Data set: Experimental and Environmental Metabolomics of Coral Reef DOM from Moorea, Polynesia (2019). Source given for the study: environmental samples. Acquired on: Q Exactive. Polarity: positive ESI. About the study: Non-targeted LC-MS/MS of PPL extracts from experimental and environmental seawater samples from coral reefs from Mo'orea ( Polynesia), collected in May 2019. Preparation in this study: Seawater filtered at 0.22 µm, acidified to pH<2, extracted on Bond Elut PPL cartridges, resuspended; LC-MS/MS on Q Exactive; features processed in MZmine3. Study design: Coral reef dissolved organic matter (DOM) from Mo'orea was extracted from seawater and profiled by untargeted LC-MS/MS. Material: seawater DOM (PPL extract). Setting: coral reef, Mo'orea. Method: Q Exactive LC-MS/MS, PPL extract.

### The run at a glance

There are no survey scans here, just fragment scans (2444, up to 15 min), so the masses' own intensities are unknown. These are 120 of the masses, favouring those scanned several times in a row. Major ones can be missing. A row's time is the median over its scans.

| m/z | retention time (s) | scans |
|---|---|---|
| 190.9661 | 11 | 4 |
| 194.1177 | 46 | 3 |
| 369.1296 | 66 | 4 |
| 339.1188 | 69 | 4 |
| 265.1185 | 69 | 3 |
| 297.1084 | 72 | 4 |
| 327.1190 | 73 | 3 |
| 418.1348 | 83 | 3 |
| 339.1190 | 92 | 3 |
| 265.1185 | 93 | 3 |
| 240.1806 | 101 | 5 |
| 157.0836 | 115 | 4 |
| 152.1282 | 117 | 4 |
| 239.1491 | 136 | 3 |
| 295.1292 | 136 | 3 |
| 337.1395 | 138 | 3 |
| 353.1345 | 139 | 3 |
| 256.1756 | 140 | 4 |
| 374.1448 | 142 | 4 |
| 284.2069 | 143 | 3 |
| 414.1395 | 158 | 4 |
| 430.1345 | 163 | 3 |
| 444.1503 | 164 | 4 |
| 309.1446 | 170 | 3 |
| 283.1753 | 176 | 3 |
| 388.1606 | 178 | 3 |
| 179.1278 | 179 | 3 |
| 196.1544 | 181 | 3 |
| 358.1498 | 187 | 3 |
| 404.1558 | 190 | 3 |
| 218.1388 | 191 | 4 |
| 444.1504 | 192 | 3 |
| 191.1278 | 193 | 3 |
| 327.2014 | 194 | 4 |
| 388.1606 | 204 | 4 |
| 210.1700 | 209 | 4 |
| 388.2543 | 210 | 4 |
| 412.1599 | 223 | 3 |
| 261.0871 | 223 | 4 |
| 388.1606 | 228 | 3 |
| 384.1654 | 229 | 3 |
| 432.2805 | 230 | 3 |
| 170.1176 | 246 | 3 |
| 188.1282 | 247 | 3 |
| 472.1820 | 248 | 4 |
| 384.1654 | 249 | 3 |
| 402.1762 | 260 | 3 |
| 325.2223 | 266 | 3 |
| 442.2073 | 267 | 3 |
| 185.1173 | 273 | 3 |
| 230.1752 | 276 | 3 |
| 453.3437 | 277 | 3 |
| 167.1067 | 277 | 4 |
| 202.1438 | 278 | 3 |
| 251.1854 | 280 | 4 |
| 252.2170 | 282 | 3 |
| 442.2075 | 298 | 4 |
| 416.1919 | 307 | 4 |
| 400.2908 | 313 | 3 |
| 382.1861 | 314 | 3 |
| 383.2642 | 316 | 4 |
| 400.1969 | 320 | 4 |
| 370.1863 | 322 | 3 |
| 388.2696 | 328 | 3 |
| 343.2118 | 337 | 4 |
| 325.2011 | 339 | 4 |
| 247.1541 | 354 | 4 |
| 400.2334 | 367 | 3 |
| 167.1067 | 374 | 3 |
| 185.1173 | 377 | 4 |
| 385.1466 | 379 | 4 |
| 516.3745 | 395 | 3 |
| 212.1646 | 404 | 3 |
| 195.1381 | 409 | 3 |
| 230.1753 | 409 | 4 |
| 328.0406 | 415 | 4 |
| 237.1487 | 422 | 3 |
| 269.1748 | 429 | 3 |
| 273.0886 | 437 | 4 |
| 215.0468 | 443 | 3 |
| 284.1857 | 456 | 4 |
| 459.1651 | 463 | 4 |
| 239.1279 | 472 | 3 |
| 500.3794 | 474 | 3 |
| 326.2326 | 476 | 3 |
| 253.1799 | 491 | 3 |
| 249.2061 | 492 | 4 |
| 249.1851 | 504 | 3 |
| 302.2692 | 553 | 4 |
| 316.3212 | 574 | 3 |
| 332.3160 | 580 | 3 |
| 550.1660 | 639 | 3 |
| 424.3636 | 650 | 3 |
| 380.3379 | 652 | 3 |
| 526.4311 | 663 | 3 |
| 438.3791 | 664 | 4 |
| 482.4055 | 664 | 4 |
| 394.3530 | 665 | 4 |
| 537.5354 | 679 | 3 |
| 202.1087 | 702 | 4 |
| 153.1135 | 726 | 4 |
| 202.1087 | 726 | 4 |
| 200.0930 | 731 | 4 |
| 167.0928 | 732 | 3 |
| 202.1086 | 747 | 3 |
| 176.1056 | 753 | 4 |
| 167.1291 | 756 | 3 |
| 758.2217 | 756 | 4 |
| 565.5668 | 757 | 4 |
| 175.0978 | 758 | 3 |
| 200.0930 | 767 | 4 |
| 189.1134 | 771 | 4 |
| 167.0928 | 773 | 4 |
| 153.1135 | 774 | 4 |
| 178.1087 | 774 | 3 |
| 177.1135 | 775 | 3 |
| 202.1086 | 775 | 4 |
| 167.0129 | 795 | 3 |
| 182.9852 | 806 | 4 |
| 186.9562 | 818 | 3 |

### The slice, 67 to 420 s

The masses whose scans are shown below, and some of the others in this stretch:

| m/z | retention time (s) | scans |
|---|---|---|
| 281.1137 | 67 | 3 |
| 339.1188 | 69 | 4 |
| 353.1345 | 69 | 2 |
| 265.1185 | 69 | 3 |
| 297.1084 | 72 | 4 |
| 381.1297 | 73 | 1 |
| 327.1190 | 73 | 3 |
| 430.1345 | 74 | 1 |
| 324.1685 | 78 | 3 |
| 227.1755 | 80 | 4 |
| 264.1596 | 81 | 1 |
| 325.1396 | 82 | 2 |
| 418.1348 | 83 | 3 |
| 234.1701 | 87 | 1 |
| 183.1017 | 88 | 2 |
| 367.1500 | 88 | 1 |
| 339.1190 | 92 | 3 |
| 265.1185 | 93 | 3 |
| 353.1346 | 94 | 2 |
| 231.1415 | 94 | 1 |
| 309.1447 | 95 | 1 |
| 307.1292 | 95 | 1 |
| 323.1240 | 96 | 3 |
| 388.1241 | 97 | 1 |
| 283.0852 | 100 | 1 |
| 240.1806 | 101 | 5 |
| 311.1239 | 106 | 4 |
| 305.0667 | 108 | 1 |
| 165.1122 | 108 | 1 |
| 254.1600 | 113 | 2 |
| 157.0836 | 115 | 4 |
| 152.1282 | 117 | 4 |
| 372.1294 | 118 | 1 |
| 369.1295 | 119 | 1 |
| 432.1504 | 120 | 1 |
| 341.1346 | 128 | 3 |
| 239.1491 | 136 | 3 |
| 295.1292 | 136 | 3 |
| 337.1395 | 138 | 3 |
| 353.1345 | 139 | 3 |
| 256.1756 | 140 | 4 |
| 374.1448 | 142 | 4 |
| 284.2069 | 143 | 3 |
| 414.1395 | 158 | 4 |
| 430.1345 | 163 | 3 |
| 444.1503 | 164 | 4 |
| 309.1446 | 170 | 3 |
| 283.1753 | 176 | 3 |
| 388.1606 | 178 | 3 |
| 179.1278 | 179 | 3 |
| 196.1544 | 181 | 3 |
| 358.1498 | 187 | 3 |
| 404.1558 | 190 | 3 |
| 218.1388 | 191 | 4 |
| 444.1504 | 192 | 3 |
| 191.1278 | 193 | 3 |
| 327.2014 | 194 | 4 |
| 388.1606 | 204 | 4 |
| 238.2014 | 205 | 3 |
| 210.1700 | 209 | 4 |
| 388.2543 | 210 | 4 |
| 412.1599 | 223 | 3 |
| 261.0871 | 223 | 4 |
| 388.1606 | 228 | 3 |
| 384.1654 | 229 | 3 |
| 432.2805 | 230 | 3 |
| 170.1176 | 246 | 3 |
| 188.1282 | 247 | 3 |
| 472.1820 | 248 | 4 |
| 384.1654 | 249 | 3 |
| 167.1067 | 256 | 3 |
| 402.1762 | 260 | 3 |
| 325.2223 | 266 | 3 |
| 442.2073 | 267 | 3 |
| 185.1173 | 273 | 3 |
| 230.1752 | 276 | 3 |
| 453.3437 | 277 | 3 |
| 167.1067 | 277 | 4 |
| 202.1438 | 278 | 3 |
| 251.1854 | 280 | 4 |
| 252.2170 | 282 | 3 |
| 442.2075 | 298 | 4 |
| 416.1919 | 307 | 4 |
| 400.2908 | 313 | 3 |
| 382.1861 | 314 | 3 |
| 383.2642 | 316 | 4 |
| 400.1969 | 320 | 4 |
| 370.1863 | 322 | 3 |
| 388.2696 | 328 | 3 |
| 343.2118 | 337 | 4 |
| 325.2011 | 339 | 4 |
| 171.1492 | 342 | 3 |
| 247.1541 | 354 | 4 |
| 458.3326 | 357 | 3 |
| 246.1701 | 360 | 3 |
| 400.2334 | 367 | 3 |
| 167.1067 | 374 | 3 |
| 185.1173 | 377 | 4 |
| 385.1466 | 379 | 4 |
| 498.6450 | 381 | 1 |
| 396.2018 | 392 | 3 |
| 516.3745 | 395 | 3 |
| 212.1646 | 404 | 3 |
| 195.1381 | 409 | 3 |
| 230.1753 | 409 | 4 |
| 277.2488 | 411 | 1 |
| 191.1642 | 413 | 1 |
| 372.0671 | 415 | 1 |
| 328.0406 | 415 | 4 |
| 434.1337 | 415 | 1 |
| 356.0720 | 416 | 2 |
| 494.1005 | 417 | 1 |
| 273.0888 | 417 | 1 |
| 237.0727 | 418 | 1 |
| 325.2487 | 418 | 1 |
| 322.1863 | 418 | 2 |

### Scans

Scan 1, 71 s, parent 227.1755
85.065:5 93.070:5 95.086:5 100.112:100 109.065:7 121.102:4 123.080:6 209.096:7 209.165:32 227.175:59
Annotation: Ion formula C12H23N2O2+; adduct and structure open. A better scan would help confirm this.
Annotated peaks: 85.065 C5H9O+; 93.070 C7H9+; 95.086 C7H11+; 100.112 C6H14N+; 109.065 C7H9O+; 121.102 C9H13+; 123.080 C8H11O+; 209.165 C12H21N2O+ loss of H2O; 227.175 C12H23N2O2+ precursor

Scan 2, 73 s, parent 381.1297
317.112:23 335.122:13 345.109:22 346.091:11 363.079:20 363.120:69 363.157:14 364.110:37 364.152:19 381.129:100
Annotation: Ion formula C17H21N2O8+; adduct and structure open.

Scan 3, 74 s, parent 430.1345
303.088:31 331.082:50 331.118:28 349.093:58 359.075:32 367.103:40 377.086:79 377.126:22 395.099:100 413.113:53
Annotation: Likely formula C18H20O11 ([M+NH4]+, ion C18H24NO11+).

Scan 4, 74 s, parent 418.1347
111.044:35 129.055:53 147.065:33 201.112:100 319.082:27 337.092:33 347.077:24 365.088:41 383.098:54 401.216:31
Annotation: Likely formula C17H20O11 ([M+NH4]+, ion C17H24NO11+).
Annotated peaks: 111.044 C6H7O2+; 129.055 C6H9O3+; 147.065 C6H11O4+; 201.112 C10H17O4+; 319.082 C16H15O7+; 337.092 C16H17O8+; 347.077 C17H15O8+; 365.088 C17H17O9+ loss of 2 H2O + NH3; 383.098 C17H19O10+ loss of H2O + NH3

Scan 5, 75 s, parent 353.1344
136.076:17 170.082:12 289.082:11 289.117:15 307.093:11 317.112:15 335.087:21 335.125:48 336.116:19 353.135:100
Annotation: Best ion formula, uncertain: C16H21N2O7+.
Annotated peaks: 136.076 C8H10NO+; 170.082 C8H12NO3+; 289.082 C14H13N2O5+; 307.093 C14H15N2O6+ loss of C2H6O; 335.125 C16H19N2O6+ loss of H2O; 353.135 C16H21N2O7+ precursor

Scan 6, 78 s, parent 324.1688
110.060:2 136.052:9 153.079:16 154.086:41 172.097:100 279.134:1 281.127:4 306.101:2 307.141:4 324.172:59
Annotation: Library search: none. No formula scored well. Low-mass fragments fit 172.097 C8H14NO3+, 154.086 C8H12NO2+.

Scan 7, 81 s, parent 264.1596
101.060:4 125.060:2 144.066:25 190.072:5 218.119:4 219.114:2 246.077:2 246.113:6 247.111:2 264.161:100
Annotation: Best ion formula, uncertain: C15H22NO3+.
Annotated peaks: 101.060 C5H9O2+; 125.060 C7H9O2+; 144.066 C6H10NO3+; 218.119 C13H16NO2+ loss of C2H6O; 264.161 C15H22NO3+ precursor

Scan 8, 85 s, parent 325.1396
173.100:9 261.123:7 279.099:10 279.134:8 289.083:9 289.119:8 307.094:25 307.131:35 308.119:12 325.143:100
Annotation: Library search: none. No formula scored well. Neutral losses: 2 H2O to 289.119, CH2O2 to 279.134, C2H6O to 279.099, CH2O2 + H2O to 261.123.

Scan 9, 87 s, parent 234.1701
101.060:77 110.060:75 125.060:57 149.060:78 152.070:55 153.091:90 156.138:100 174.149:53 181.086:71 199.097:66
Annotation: Best ion formula, uncertain: C11H24NO4+.
Annotated peaks: 101.060 C5H9O2+; 110.060 C6H8NO+; 125.060 C7H9O2+; 153.091 C9H13O2+; 156.138 C9H18NO+ loss of C2H6O3; 174.149 C9H20NO2+ loss of C2H4O2

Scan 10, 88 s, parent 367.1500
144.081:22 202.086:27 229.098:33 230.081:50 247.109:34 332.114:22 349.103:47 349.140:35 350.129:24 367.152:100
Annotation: Tentatively Tryptophan 2-C-mannoside, NC(Cc1c(C2OC(CO)C(O)C(O)C2O)[nH]c2ccccc12)C(=O)O (C17H22N2O7, [M+H]+).
Ranked candidates for C17H22N2O7 [M+H]+: 0.58 Tryptophan 2-C-mannoside, NC(Cc1c(C2OC(CO)C(O)C(O)C2O)[nH]c2ccccc12)C(=O)O; 0.10 O=C(O)C1Cc2c([nH]c3ccccc23)C(C(O)C(O)C(O)C(O)CO)N1; 0.06 1-beta-D-Glucopyranosyl-L-tryptophan, NC(Cc1cn(C2OC(CO)C(O)C(O)C2O)c2ccccc12)C(=O)O; 0.26 not listed
Annotated peaks: 144.081 C10H10N+; 202.086 C12H12NO2+; 229.098 C13H13N2O2+; 230.081 C13H12NO3+; 247.109 C13H15N2O3+; 349.140 C17H21N2O6+ loss of H2O; 367.152 C17H23N2O7+ precursor

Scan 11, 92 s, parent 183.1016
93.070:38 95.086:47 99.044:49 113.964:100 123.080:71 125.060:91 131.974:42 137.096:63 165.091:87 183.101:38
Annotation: Likely formula C10H14O3 ([M+H]+, ion C10H15O3+).
Annotated peaks: 93.070 C7H9+ loss of C3H6O3; 95.086 C7H11+ loss of C3H4O3; 99.044 C5H7O2+ loss of C5H8O; 123.080 C8H11O+ loss of C2H4O2; 125.060 C7H9O2+ loss of C3H6O; 137.096 C9H13O+ loss of CH2O2; 165.091 C10H13O2+ loss of H2O; 183.101 C10H15O3+ precursor

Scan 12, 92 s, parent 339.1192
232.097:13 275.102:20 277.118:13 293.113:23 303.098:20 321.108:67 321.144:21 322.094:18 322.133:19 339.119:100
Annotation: Likely formula C15H18N2O7 ([M+H]+, ion C15H19N2O7+).
Annotated peaks: 232.097 C13H14NO3+; 275.102 C14H15N2O4+ loss of CH2O2 + H2O; 277.118 C14H17N2O4+ loss of CH2O3; 293.113 C14H17N2O5+ loss of CH2O2; 303.098 C15H15N2O5+ loss of 2 H2O; 321.108 C15H17N2O6+ loss of H2O; 339.119 C15H19N2O7+ precursor

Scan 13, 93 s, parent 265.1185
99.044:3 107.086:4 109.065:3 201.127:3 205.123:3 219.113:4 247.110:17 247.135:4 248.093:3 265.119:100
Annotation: Ion formula C13H17N2O4+; adduct and structure open.
Annotated peaks: 99.044 C5H7O2+; 107.086 C8H11+; 109.065 C7H9O+; 219.113 C12H15N2O2+ loss of CH2O2; 248.093 C13H14NO4+ loss of NH3; 265.119 C13H17N2O4+ precursor

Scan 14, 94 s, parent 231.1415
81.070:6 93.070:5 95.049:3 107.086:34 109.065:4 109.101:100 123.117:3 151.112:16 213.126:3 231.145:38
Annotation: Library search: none. Formula candidates: C12H23O2S+ 0.88. If C12H23O2S+: fragment formulas: 151.112 C10H15O+, 109.101 C8H13+, 107.086 C8H11+, 93.070 C7H9+, 81.070 C6H9+.

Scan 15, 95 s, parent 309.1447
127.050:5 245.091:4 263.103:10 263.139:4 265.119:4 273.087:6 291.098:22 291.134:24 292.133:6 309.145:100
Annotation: Best ion formula, uncertain: C15H21N2O5+.
Annotated peaks: 127.050 C5H7N2O2+; 263.103 C13H15N2O4+ loss of C2H6O; 263.139 C14H19N2O3+ loss of CH2O2; 265.119 C13H17N2O4+ loss of C2H4O; 291.134 C15H19N2O4+ loss of H2O; 309.145 C15H21N2O5+ precursor

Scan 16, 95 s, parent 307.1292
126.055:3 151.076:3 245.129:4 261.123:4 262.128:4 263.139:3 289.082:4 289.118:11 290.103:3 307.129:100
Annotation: Best ion formula, uncertain: C15H19N2O5+.
Annotated peaks: 126.055 C6H8NO2+; 151.076 C9H11O2+; 245.129 C14H17N2O2+ loss of CH2O3; 261.123 C14H17N2O3+ loss of CH2O2; 263.139 C14H19N2O3+ loss of CO2; 289.118 C15H17N2O4+ loss of H2O; 290.103 C15H16NO5+ loss of NH3; 307.129 C15H19N2O5+ precursor

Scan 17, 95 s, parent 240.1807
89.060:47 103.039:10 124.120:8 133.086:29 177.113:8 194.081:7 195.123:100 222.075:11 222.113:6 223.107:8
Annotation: Likely formula C10H22O5 ([M+NH4]+, ion C10H26NO5+). A better scan would help confirm this.
Annotated peaks: 89.060 C4H9O2+; 103.039 C4H7O3+; 177.113 C8H17O4+; 195.123 C8H19O5+ loss of C2H7N

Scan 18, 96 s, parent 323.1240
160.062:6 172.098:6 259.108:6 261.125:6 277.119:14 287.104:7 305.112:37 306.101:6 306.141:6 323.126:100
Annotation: Ion formula C15H19N2O6+; adduct and structure open.

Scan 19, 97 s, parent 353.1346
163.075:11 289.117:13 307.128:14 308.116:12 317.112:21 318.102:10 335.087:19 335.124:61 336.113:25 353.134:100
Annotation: Likely formula C16H20N2O7 ([M+H]+, ion C16H21N2O7+). Likely class: Carboxylic acids and derivatives. A better scan would help confirm this.
Annotated peaks: 163.075 C10H11O2+; 289.117 C12H19NO7+•; 335.124 C16H19N2O6+ loss of H2O; 353.134 C16H21N2O7+ precursor

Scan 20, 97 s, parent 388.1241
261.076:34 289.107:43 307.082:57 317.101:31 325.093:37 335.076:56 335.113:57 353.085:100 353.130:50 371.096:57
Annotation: Likely formula C16H18O10 ([M+NH4]+, ion C16H22NO10+).

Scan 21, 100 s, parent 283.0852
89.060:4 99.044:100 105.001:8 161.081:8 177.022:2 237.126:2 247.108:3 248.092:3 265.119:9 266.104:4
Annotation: Likely formula C10H18O7S ([M+H]+, ion C10H19O7S+).
Annotated peaks: 99.044 C5H7O2+; 105.001 C3H5O2S+; 161.081 C7H13O4+

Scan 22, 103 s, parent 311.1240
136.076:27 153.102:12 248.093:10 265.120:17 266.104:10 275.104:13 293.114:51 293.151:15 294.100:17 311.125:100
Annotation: Likely formula C14H18N2O6 ([M+H]+, ion C14H19N2O6+).
Annotated peaks: 136.076 C8H10NO+; 153.102 C8H13N2O+; 275.104 C14H15N2O4+ loss of 2 H2O; 293.114 C14H17N2O5+ loss of H2O; 311.125 C14H19N2O6+ precursor

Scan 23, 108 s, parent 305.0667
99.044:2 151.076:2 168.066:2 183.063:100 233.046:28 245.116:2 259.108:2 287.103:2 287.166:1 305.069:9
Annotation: Likely formula C10H18O7S ([M+Na]+, ion C10H18NaO7S+). This ion alone may not settle the call.
Annotated peaks: 183.063 C7H12NaO4+; 233.046 C7H14NaO5S+ loss of C3H4O2; 305.069 C10H18NaO7S+ precursor

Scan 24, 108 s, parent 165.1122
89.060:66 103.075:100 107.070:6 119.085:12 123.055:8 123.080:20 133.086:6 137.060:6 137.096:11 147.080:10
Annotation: [M+H]+ of C7H16O4; a weak lead is Triethylene glycol monomethyl ether, COCCOCCOCCO or something close to it.
Ranked candidates for C7H16O4 [M+H]+: 0.10 Triethylene glycol monomethyl ether, COCCOCCOCCO; 0.90 not listed
Annotated peaks: 89.060 C4H9O2+ loss of C3H8O2; 103.075 C5H11O2+ loss of C2H6O2; 107.070 C4H11O3+ loss of C3H6O; 133.086 C6H13O3+ loss of CH4O

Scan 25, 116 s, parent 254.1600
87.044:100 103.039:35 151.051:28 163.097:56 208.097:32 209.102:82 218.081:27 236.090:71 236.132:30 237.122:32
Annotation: Likely formula C10H20O6 ([M+NH4]+, ion C10H24NO6+).

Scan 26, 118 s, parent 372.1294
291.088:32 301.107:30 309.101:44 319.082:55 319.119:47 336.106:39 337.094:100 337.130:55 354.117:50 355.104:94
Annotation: Ion formula C16H22NO9+; adduct and structure open.

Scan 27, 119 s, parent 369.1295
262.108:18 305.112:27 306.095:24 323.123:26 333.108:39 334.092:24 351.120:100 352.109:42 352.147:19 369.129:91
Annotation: Likely formula C16H20N2O8 ([M+H]+, ion C16H21N2O8+). A better scan would help confirm this.
Annotated peaks: 262.108 C14H16NO4+; 305.112 C15H17N2O5+ loss of CH2O2 + H2O; 323.123 C15H19N2O6+ loss of CH2O2; 333.108 C16H17N2O6+ loss of 2 H2O; 334.092 C16H16NO7+ loss of H2O + NH3; 351.120 C16H19N2O7+ loss of H2O; 369.129 C16H21N2O8+ precursor

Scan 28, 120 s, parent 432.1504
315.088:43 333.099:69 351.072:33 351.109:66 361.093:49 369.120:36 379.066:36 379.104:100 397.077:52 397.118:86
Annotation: Likely formula C18H22O11 ([M+NH4]+, ion C18H26NO11+).

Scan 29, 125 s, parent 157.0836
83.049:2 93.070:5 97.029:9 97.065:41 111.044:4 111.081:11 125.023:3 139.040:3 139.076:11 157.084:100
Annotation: Likely formula C6H14O3 ([M+Na]+, ion C6H14NaO3+). This ion alone may not settle the call.
Annotated peaks: 83.049 C5H7O+; 97.065 C6H9O+; 157.084 C6H14NaO3+ precursor

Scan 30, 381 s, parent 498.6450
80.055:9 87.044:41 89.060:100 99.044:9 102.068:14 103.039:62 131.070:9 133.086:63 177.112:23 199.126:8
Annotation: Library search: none. No formula scored well. Low-mass fragments fit 133.086 C6H13O3+, 131.070 C6H11O3+, 103.039 C4H7O3+, 99.044 C5H7O2+, 89.060 C4H9O2+, 87.044 C4H7O2+. Often a marker: 133.086 (polyethylene glycol unit), 89.060 (polyethylene glycol unit); isomers are possible.

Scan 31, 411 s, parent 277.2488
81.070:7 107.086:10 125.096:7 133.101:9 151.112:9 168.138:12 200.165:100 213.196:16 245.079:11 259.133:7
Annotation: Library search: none. Formula candidates: C14H33N2O3+ 0.18.

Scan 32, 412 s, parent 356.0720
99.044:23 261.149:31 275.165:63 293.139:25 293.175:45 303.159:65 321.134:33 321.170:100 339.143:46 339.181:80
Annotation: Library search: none. No formula scored well. Low-mass fragments fit 99.044 C5H7O2+.

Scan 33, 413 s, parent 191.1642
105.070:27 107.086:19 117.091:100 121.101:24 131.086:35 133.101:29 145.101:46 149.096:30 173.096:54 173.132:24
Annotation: Likely formula C10H22O3 ([M+H]+, ion C10H23O3+).

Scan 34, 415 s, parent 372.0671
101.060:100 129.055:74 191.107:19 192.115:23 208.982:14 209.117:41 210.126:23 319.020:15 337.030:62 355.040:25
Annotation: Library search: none. Formula candidates: C16H19ClNO5S+ 0.26; C15H19NO6PS+ 0.11. Neutral losses: NH3 to 355.040, H2O + NH3 to 337.030. Low-mass fragments fit 129.055 C6H9O3+, 101.060 C5H9O2+.

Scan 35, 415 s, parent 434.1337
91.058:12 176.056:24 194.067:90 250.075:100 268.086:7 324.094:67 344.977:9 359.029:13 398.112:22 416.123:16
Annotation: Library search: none. No formula scored well. Neutral losses: H2O to 416.123, 2 H2O to 398.112.

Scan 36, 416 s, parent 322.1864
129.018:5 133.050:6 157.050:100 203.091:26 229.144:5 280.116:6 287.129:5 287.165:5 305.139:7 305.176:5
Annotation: Likely formula C14H24O7 ([M+NH4]+, ion C14H28NO7+).
Annotated peaks: 129.018 C5H5O4+; 133.050 C5H9O4+; 157.050 C7H9O4+; 203.091 C9H15O5+; 229.144 C12H21O4+ loss of C2H7NO3

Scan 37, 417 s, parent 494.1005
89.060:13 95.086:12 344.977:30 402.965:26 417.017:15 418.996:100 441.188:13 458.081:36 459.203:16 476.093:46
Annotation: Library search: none. No formula scored well. Neutral losses: 2 H2O to 458.081. Low-mass fragments fit 95.086 C7H11+, 89.060 C4H9O2+.

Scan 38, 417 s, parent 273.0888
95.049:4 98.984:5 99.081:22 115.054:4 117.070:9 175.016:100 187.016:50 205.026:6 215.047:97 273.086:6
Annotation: Best ion formula, uncertain: C12H18O5P+.
Annotated peaks: 95.049 C6H7O+; 98.984 H4O4P+; 99.081 C6H11O+; 117.070 C9H9+; 175.016 C6H8O4P+ loss of C6H10O; 187.016 C7H8O4P+ loss of C5H10O; 205.026 C7H10O5P+ loss of C5H8; 215.047 C9H12O4P+ loss of C3H6O; 273.086 C12H18O5P+ precursor

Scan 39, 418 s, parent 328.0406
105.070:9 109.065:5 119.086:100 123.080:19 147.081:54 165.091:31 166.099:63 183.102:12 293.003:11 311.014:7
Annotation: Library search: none. Formula candidates: C14H15ClNO4S+ 0.40. Neutral losses: H2O + NH3 to 293.003. Low-mass fragments fit 123.080 C8H11O+, 119.086 C9H11+, 105.070 C8H9+.

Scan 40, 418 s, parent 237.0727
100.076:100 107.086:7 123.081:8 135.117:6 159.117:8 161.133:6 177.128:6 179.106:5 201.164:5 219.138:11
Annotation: Best ion formula, uncertain: C10H14NaO5+. The call may need more than this one scan. Much of the strong signal is not assigned to this ion.

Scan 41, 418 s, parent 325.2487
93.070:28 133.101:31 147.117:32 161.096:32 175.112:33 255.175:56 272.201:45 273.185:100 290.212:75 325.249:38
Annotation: Likely formula C18H32N2O3 ([M+H]+, ion C18H33N2O3+). A better scan would help confirm this.
Annotated peaks: 93.070 C7H9+; 133.101 C10H13+; 147.117 C11H15+; 161.096 C11H13O+; 175.112 C12H15O+; 272.201 C18H26NO+ loss of 2 H2O + NH3; 290.212 C18H28NO2+ loss of H2O + NH3; 325.249 C18H33N2O3+ precursor

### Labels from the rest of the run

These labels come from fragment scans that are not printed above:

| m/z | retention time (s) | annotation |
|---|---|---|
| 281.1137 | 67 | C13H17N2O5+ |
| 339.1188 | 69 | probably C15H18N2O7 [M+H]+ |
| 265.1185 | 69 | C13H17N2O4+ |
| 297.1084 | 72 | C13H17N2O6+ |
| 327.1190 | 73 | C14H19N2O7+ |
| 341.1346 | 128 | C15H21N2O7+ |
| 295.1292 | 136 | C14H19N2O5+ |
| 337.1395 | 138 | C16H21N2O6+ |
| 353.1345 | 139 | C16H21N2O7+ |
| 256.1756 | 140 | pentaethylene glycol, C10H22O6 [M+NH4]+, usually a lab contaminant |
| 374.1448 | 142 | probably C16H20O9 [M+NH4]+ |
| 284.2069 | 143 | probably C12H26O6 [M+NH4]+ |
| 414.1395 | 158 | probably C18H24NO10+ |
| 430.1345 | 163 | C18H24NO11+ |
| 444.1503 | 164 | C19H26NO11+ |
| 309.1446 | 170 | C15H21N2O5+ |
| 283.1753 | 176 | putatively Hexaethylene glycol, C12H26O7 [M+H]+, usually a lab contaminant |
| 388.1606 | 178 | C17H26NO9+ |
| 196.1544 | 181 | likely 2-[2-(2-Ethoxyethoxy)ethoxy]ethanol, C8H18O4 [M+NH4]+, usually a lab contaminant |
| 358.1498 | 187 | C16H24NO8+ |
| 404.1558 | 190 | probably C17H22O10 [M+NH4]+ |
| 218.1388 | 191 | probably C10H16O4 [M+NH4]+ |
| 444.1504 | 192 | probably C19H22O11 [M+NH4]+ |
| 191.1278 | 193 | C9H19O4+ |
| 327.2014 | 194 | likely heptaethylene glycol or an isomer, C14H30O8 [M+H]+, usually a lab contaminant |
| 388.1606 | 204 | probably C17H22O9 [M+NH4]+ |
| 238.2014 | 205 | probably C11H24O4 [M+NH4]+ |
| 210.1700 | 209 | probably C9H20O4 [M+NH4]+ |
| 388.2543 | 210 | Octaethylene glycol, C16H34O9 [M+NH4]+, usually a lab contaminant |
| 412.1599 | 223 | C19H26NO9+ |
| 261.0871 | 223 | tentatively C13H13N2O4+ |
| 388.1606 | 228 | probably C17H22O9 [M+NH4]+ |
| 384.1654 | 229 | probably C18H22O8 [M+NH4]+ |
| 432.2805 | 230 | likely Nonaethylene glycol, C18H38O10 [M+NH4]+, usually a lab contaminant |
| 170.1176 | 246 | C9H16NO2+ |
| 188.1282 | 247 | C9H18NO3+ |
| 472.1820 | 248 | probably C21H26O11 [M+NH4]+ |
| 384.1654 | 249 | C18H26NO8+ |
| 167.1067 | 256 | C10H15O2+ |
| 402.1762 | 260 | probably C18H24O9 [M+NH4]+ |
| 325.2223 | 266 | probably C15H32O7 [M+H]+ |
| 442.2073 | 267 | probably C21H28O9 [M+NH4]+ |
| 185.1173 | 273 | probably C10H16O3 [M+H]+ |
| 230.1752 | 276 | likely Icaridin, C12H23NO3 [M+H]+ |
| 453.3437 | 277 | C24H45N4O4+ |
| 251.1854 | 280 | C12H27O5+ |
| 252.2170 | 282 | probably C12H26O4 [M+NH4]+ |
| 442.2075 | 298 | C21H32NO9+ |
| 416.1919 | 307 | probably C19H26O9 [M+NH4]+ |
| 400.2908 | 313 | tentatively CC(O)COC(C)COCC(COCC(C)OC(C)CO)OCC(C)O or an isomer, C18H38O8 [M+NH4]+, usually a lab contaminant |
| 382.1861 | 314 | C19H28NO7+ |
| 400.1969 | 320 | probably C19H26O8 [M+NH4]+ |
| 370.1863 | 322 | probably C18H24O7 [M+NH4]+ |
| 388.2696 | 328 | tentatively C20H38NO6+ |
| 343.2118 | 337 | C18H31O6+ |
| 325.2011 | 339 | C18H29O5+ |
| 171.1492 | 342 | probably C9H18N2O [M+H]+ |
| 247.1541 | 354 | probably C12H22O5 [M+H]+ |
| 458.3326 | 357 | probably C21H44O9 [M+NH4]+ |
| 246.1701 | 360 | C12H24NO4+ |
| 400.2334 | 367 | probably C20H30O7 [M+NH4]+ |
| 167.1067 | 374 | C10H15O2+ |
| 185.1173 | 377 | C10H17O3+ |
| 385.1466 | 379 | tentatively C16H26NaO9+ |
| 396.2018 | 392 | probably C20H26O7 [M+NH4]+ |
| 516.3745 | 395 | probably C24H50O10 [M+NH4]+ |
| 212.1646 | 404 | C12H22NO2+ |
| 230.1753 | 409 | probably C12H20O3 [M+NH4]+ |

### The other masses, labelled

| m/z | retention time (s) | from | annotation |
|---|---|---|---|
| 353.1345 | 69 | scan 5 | tentatively C16H21N2O7+ |
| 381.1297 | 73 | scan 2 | probably C17H21N2O8+ |
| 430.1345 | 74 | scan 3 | probably C18H20O11 [M+NH4]+ |
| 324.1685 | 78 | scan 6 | not assigned |
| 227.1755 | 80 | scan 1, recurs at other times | probably C12H23N2O2+ (perhaps background, or a peak's tail) |
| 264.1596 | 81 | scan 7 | tentatively C15H22NO3+ |
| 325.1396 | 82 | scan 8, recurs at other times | not assigned (perhaps background, or a peak's tail) |
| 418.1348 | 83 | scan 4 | probably C17H20O11 [M+NH4]+ |
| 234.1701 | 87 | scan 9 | tentatively C11H24NO4+ |
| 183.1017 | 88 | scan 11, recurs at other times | probably C10H14O3 [M+H]+ (perhaps background, or a peak's tail) |
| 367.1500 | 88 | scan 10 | tentatively Tryptophan 2-C-mannoside, C17H22N2O7 [M+H]+ |
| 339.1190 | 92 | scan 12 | probably C15H18N2O7 [M+H]+ |
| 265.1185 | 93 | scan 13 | C13H17N2O4+ |
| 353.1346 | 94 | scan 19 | probably C16H20N2O7 [M+H]+ |
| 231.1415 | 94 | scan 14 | not assigned |
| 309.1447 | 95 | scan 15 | tentatively C15H21N2O5+ |
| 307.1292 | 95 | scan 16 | tentatively C15H19N2O5+ |
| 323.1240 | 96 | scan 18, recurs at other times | probably C15H19N2O6+ (perhaps background, or a peak's tail) |
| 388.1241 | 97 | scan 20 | probably C16H18O10 [M+NH4]+ |
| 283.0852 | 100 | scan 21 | probably C10H18O7S [M+H]+ |
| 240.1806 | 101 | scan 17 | probably C10H22O5 [M+NH4]+ |
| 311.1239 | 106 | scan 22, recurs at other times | probably C14H18N2O6 [M+H]+ (perhaps background, or a peak's tail) |
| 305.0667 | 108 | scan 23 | probably C10H18O7S [M+Na]+ |
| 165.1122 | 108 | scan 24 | tentatively Triethylene glycol monomethyl ether or an isomer, C7H16O4 [M+H]+, usually a lab contaminant |
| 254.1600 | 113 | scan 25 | probably C10H20O6 [M+NH4]+ |
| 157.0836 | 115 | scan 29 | probably C6H14O3 [M+Na]+ |
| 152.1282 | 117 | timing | probably [M+NH4]+ of the molecule that gives 157.0836 (C6H14O3) |
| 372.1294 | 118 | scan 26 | probably C16H22NO9+ |
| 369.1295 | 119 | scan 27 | probably C16H20N2O8 [M+H]+ |
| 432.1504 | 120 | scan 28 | probably C18H22O11 [M+NH4]+ |
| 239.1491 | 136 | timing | probably [M+H]+ of the molecule that gives 256.1756 (pentaethylene glycol), usually a lab contaminant |
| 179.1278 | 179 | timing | probably [M+H]+ of the molecule that gives 196.1544 (likely 2-[2-(2-Ethoxyethoxy)ethoxy]ethanol), usually a lab contaminant |
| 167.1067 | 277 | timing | probably [M+H-H2O]+ of the molecule that gives 185.1173 (C10H16O3) |
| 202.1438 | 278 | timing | probably [M+NH4]+ of the molecule that gives 185.1173 (C10H16O3) |
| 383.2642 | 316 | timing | probably [M+H]+ of the molecule that gives 400.2908 (tentatively CC(O)COC(C)COCC(COCC(C)OC(C)CO)OCC(C)O or an isomer), usually a lab contaminant |
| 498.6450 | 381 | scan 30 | not assigned |
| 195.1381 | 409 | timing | probably [M+H-H2O]+ of the molecule that gives 230.1753 (C12H20O3) |
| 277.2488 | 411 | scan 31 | not assigned |
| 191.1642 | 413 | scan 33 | probably C10H22O3 [M+H]+ |
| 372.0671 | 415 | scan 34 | not assigned |
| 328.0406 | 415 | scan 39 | not assigned |
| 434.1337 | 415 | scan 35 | not assigned |
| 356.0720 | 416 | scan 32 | not assigned |
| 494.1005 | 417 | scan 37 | not assigned |
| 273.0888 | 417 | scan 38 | tentatively C12H18O5P+ |
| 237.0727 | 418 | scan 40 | tentatively C10H14NaO5+ (the spectrum may be mixed) |
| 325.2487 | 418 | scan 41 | probably C18H32N2O3 [M+H]+ |
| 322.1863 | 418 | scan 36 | probably C14H24O7 [M+NH4]+ |

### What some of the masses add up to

- At 115 s, 2 masses probably come from one molecule, C6H14O3: 157.0836 [M+Na]+ and 152.1282 [M+NH4]+.
- At 140 s, 2 masses probably come from one molecule, pentaethylene glycol (C10H22O6), usually a lab contaminant: 256.1756 [M+NH4]+ and 239.1491 [M+H]+.
- At 181 s, 2 masses probably come from one molecule, likely 2-[2-(2-Ethoxyethoxy)ethoxy]ethanol (C8H18O4), usually a lab contaminant: 196.1544 [M+NH4]+ and 179.1278 [M+H]+.
- At 273 s, 3 masses probably come from one molecule, C10H16O3: 185.1173 [M+H]+, 202.1438 [M+NH4]+ and 167.1067 [M+H-H2O]+.
- At 313 s, 2 masses probably come from one molecule, tentatively CC(O)COC(C)COCC(COCC(C)OC(C)CO)OCC(C)O or an isomer (C18H38O8), usually a lab contaminant: 400.2908 [M+NH4]+ and 383.2642 [M+H]+.
- At 409 s, 2 masses probably come from one molecule, C12H20O3: 230.1753 [M+NH4]+ and 195.1381 [M+H-H2O]+.